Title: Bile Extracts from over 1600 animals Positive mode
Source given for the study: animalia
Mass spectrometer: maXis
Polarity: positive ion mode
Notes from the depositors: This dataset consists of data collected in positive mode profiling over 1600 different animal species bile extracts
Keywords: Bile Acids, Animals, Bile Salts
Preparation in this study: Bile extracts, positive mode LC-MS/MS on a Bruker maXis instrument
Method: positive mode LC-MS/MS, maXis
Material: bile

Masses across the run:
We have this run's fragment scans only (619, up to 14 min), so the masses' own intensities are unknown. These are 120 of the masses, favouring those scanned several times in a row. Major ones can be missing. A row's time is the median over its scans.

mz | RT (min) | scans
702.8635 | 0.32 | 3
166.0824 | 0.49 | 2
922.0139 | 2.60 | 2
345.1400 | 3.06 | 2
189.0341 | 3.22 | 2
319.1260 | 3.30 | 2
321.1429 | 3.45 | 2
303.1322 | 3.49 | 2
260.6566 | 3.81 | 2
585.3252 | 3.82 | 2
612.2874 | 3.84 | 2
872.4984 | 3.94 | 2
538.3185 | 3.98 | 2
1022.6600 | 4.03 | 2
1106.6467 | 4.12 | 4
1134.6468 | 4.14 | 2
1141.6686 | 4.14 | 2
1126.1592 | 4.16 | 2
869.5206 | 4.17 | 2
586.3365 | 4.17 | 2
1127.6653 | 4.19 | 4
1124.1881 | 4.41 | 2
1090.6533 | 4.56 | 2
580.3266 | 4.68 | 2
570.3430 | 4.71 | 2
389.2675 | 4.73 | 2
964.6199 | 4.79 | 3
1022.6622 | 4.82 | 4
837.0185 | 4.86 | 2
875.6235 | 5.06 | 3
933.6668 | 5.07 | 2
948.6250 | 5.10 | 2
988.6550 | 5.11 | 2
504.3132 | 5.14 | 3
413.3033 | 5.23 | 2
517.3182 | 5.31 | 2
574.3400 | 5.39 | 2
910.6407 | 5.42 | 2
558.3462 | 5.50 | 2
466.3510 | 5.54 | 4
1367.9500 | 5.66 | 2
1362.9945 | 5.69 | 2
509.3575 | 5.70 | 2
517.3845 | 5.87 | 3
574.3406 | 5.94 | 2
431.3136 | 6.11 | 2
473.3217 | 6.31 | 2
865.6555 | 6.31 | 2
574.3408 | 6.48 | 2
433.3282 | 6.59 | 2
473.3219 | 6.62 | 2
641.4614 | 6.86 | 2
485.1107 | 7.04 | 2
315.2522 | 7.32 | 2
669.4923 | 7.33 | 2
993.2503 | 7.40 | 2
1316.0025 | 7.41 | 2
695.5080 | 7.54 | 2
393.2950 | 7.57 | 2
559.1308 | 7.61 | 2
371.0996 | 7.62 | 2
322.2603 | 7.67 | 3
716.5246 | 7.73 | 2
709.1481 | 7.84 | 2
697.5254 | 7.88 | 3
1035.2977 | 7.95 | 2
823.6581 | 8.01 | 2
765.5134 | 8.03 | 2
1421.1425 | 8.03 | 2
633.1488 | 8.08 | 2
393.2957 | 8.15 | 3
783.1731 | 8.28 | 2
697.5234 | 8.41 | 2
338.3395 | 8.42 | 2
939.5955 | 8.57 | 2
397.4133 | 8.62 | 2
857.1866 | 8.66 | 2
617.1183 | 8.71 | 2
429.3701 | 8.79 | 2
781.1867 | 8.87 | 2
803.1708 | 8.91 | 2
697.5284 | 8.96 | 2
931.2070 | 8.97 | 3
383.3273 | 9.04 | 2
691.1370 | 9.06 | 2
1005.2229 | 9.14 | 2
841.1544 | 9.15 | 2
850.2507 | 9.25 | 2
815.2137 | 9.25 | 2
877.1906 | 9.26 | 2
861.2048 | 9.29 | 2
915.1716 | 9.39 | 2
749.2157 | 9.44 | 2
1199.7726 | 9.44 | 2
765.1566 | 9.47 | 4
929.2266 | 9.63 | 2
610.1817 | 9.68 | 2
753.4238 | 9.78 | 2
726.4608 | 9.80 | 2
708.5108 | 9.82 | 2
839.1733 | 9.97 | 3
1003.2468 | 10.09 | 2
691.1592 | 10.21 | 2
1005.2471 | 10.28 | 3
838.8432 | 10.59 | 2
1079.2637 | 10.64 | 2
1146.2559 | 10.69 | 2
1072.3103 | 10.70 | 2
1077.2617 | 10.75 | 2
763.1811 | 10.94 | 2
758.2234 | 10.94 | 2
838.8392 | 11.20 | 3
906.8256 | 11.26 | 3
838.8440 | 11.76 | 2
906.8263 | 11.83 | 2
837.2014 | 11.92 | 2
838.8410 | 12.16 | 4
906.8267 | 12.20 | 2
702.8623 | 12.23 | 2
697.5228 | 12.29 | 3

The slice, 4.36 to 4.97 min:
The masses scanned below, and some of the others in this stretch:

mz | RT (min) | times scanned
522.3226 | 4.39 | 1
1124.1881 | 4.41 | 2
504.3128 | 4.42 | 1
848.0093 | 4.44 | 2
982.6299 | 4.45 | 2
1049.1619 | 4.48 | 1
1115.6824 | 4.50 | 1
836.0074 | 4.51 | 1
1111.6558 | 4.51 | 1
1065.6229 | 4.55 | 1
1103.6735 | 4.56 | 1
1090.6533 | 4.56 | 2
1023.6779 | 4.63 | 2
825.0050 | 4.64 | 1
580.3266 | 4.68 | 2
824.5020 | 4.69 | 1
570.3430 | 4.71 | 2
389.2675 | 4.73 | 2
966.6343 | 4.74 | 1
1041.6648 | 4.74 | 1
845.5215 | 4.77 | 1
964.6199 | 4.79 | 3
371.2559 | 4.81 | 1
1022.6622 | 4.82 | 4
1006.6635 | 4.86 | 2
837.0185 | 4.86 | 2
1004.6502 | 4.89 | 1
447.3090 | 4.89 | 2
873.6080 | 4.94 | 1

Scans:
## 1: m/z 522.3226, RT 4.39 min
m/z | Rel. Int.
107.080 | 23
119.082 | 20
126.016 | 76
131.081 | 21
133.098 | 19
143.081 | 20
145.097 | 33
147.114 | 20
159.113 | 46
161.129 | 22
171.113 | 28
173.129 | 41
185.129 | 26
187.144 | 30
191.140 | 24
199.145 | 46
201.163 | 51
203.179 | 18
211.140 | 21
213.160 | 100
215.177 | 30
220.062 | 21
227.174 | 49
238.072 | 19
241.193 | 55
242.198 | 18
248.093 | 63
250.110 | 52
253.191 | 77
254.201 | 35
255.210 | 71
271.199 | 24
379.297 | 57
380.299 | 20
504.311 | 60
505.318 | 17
The ion is C29H48NO5S+. This scan alone may not settle the call. Some main peaks are unassigned, so the spectrum may be mixed.

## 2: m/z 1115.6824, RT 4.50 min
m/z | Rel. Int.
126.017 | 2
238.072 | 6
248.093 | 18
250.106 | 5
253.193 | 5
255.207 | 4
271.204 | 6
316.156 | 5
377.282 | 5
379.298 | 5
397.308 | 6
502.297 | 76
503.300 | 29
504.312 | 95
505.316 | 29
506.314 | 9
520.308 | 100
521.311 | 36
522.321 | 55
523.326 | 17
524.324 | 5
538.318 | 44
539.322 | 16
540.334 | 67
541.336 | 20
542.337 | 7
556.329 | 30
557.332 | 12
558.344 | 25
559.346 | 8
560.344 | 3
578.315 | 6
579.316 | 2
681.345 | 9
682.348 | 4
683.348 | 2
Tentative composition C58H103N2O14S2+. Some main peaks are unassigned, so the spectrum may be mixed.

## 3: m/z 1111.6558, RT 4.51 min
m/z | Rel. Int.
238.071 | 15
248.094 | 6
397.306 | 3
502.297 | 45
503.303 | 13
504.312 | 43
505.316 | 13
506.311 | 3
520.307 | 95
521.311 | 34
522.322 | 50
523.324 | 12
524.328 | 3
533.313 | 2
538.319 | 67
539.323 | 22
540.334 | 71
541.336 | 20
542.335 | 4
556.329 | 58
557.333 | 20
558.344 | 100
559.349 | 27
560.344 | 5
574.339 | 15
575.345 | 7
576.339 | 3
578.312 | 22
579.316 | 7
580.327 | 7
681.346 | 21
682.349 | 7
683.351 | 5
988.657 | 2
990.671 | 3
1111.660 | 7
Tentative composition C58H99N2O14S2+. Some main peaks are unassigned, so the spectrum may be mixed.

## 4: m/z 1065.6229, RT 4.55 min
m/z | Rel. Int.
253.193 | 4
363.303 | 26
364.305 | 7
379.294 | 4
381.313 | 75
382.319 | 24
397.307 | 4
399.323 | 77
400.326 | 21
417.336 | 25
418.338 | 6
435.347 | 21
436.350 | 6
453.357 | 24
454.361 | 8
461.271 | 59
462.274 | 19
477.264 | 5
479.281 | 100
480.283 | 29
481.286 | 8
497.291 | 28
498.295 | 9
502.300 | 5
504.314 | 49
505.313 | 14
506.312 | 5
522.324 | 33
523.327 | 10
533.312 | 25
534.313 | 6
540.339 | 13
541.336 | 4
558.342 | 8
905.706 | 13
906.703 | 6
Tentative composition C54H97O16S2+.
Peak formulas, by exact mass:
253.193: C19H25+
363.303: C27H39+
381.313: C27H41O+
397.307: C27H41O2+
399.323: C27H43O2+

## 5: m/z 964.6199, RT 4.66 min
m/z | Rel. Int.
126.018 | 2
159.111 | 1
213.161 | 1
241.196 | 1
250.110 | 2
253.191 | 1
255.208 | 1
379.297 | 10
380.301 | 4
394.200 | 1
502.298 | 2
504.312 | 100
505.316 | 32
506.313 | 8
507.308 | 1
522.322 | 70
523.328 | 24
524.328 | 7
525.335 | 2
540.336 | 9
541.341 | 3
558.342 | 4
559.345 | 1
Tentative composition C54H87NNaO12+. Another ion of the same compound would help confirm this.

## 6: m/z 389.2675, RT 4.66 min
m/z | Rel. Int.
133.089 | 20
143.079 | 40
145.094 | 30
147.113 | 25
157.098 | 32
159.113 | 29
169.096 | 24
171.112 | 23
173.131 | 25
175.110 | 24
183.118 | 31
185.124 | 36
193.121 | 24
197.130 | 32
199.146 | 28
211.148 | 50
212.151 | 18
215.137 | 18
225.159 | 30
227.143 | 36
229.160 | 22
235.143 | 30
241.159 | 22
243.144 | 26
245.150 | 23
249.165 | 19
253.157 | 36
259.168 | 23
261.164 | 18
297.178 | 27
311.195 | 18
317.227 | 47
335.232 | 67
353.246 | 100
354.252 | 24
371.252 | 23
The ion is C24H37O4+. Some main peaks are unassigned, so the spectrum may be mixed.

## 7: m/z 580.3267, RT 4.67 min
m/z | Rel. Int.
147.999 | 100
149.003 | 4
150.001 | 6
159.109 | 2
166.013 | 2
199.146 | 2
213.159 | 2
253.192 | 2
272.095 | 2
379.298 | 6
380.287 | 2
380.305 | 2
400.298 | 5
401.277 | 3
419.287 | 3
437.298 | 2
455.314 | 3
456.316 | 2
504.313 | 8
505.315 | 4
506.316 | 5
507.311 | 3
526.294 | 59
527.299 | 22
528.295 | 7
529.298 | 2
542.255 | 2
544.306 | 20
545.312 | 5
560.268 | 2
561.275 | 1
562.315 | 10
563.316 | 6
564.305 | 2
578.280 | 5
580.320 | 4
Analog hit: (((3a,7a,14a)-3,7,14-trihydroxy-24-oxocholan-24-yl)amino)ethanesulfonic acid | CC(CCC(=O)NCCS(=O)(=O)O)C1CCC2(O)C3C(O)CC4CC(O)CCC4(C)C3CCC12C | [M+Na]+ | delta +42.0470 | +C3H6. Likely C29H51NO7S, observed as [M+Na]+. The formula is firmer than the structure.
Peak formulas, by exact mass:
147.999: C5H3NNaO3+
562.315: C29H49NNaO6S+ loss of H2O
580.320: precursor

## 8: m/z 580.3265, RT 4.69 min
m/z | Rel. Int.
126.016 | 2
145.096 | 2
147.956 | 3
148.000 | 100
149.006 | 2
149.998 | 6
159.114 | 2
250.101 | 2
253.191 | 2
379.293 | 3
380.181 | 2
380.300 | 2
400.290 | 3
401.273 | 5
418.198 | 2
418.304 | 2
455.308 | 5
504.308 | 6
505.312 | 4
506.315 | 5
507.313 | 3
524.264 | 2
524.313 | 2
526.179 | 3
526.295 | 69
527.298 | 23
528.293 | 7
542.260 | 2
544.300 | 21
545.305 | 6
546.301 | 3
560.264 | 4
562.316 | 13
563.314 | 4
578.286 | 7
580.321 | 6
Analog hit: (((3a,7a,14a)-3,7,14-trihydroxy-24-oxocholan-24-yl)amino)ethanesulfonic acid | CC(CCC(=O)NCCS(=O)(=O)O)C1CCC2(O)C3C(O)CC4CC(O)CCC4(C)C3CCC12C | [M+Na]+ | delta +42.0470 | +C3H6. So [M+Na]+ of C29H51NO7S. The formula is firmer than the structure.
Peak formulas, by exact mass:
126.016: C3H5NNaO3+
148.000: C5H3NNaO3+
149.998: C5H5NNaOS+
401.273: C22H41O4S+
562.316: C29H49NNaO6S+ loss of H2O
580.321: precursor

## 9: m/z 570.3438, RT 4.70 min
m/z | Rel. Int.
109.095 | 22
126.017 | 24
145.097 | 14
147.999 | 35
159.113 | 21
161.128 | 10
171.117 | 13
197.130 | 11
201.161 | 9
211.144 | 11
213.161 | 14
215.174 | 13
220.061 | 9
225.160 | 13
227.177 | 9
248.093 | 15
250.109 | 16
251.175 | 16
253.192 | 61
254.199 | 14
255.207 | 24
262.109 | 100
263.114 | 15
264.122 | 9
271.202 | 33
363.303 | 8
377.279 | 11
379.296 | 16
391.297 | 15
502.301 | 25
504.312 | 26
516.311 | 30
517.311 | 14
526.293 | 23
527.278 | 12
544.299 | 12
The ion is C30H52NO7S+. Another ion of the same compound would help confirm this.
Peak formulas, by exact mass:
171.117: C13H15+
227.177: C17H23+
250.109: C10H20NO4S+
253.192: C19H25+
264.122: C14H18NO4+
363.303: C27H39+
379.296: C27H39O+
391.297: C28H39O+
502.301: C29H44NO4S+
504.312: C29H46NO4S+

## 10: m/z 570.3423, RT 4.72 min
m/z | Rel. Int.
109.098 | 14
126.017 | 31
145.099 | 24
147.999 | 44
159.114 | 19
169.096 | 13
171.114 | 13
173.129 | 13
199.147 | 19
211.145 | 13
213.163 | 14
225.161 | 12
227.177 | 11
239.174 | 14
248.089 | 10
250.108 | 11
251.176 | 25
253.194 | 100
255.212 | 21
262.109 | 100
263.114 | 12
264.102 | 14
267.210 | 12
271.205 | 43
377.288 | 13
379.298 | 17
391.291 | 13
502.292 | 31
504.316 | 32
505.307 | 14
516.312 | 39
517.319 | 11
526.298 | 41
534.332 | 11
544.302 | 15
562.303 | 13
Tentative composition C30H52NO7S+. Another ion of the same compound would help confirm this.
Peak formulas, by exact mass:
126.017: C5H4NO3+
199.147: C15H19+
213.163: C16H21+
227.177: C17H23+
253.194: C19H25+
267.210: C20H27+
271.205: C19H27O+
379.298: C27H39O+
504.316: C29H46NO4S+
516.312: C30H46NO4S+ loss of 3 H2O
517.319: C27H49O7S+ loss of C3H3N

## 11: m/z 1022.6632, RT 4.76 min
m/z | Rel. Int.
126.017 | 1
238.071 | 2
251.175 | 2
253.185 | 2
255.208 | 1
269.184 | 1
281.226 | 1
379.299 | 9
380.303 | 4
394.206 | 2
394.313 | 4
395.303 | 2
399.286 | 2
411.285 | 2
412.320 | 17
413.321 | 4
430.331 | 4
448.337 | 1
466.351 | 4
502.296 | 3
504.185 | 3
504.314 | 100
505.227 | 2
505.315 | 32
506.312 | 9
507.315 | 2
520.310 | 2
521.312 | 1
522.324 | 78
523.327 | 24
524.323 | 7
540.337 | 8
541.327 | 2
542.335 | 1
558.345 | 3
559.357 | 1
Tentative composition C56H93N3NaO12+. Another ion of the same compound would help confirm this.

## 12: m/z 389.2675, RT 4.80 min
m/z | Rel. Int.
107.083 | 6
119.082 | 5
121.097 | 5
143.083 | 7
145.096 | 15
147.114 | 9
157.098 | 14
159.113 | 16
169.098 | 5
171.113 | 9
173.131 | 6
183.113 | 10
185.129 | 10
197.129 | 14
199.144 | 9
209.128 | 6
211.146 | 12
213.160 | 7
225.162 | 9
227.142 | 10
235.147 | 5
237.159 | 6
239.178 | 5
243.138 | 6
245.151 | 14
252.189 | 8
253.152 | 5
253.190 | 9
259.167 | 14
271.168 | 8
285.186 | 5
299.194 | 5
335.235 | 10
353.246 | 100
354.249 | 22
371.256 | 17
The ion is C24H37O4+. This scan alone may not settle the call.
Peak formulas, by exact mass:
173.131: C13H17+
211.146: C16H19+
225.162: C17H21+
227.142: C16H19O+
239.178: C18H23+
243.138: C16H19O2+
245.151: C16H21O2+
259.167: C17H23O2+
271.168: C18H23O2+
285.186: C19H25O2+
335.235: C24H31O+ loss of 3 H2O
353.246: C24H33O2+ loss of 2 H2O
371.256: C24H35O3+ loss of H2O

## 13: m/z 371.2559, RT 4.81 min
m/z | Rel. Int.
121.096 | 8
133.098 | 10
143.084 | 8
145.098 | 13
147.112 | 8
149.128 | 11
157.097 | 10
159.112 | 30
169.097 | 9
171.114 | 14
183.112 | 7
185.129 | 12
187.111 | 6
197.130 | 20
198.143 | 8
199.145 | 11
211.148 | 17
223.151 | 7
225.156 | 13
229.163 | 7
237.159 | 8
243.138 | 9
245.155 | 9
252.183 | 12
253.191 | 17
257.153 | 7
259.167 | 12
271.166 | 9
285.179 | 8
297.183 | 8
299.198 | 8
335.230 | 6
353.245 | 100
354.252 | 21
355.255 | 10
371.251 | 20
Likely formula C24H38O5 ([M+H-2H2O]+, ion C24H35O3+). This scan alone may not settle the call.
Chance of each structure for C24H38O5 [M+H-2H2O]+:
CC(CCC(=O)O)C1CCC2C3C(=CC(O)C12C)C1(C)CCC(O)CC1CC3O 0.16
not listed 0.84
Peak formulas, by exact mass:
143.084: C11H11+
187.111: C13H15O+
197.130: C15H17+
211.148: C16H19+
243.138: C16H19O2+
245.155: C16H21O2+
257.153: C17H21O2+
259.167: C17H23O2+
271.166: C18H23O2+
297.183: C20H25O2+ loss of C4H10O
299.198: C20H27O2+ loss of C4H8O
353.245: C24H33O2+ loss of H2O

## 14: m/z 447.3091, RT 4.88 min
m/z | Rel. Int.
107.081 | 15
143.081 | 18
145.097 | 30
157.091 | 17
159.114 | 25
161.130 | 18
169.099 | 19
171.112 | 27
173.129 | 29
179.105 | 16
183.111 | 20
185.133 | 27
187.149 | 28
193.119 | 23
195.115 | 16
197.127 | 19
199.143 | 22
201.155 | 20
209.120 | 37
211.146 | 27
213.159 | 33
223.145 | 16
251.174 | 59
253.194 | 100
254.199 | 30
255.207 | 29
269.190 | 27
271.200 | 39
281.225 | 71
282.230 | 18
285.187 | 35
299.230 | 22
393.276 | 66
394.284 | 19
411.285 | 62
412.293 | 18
The ion is C27H43O5+. Some main peaks are unassigned, so the spectrum may be mixed.

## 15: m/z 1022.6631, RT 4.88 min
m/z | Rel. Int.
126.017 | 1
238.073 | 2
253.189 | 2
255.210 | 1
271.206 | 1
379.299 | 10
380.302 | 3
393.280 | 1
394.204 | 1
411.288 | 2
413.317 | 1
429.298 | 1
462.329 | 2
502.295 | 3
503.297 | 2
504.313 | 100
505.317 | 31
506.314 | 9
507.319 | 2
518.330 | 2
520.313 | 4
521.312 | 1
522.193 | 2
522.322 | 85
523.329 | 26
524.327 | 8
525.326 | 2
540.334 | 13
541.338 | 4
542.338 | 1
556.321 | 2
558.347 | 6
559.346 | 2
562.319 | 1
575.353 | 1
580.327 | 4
Tentative composition C56H93N3NaO12+. Another ion of the same compound would help confirm this.

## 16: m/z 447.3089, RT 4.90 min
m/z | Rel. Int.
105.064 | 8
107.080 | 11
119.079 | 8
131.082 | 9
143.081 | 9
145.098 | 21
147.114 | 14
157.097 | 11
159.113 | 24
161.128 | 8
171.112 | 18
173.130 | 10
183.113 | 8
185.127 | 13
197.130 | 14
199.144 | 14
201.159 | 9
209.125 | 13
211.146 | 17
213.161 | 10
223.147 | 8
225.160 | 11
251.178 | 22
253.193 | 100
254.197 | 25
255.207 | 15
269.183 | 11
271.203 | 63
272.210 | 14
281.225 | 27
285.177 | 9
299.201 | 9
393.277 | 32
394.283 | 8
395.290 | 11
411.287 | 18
Tentative composition C27H43O5+. Another ion of the same compound would help confirm this. Some main peaks are unassigned, so the spectrum may be mixed.

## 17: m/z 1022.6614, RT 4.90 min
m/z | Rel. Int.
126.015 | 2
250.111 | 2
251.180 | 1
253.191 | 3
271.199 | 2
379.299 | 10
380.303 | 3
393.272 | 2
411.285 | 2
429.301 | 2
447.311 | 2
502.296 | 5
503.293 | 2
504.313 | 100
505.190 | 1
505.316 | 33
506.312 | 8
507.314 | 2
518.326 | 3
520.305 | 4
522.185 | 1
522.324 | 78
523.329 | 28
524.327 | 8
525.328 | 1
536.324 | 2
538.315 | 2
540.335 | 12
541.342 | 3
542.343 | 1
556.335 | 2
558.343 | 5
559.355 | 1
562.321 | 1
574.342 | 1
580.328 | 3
Tentative composition C56H93N3NaO12+. Another ion of the same compound would help confirm this.

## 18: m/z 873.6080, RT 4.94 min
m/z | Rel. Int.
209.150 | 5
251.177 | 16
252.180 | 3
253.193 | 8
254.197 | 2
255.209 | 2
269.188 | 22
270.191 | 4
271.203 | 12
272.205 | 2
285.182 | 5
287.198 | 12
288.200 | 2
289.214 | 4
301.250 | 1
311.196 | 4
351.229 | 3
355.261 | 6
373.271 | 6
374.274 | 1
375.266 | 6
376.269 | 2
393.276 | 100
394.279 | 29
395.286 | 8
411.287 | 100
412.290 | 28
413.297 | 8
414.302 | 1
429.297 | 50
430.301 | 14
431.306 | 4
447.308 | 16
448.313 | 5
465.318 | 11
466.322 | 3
Tentative composition C51H85O11+.
Peak formulas, by exact mass:
251.177: C19H23+
253.193: C19H25+
269.188: C19H25O+
271.203: C19H27O+
285.182: C19H25O2+
287.198: C19H27O2+
289.214: C19H29O2+
355.261: C24H35O2+
373.271: C24H37O3+
375.266: C27H35O+
393.276: C27H37O2+
411.287: C27H39O3+
429.297: C27H41O4+
447.308: C27H43O5+

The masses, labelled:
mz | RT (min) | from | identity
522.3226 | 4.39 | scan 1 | probably C29H48NO5S+ (the spectrum may be mixed)
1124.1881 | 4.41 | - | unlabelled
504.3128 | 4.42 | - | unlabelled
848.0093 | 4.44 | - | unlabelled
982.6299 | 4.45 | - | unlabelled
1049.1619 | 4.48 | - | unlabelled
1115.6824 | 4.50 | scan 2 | tentatively C58H103N2O14S2+ (the spectrum may be mixed)
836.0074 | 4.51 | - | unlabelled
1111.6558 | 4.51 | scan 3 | tentatively C58H99N2O14S2+ (the spectrum may be mixed)
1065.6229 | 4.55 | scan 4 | tentatively C54H97O16S2+
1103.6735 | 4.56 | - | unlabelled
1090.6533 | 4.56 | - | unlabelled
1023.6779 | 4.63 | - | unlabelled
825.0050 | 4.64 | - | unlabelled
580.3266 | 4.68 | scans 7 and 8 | probably C29H51NO7S [M+Na]+
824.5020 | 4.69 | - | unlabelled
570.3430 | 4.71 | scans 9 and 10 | probably C30H52NO7S+
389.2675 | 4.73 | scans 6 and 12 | probably C24H37O4+ (the spectrum may be mixed)
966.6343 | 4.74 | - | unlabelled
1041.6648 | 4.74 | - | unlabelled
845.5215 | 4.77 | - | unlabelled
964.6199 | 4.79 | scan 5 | tentatively C54H87NNaO12+
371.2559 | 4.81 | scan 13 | probably C24H38O5 [M+H-2H2O]+
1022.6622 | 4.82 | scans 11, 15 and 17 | tentatively C56H93N3NaO12+
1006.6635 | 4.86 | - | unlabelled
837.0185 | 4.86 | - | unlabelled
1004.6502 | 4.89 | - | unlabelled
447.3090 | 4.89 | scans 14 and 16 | probably C27H43O5+ (the spectrum may be mixed)
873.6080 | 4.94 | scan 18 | tentatively C51H85O11+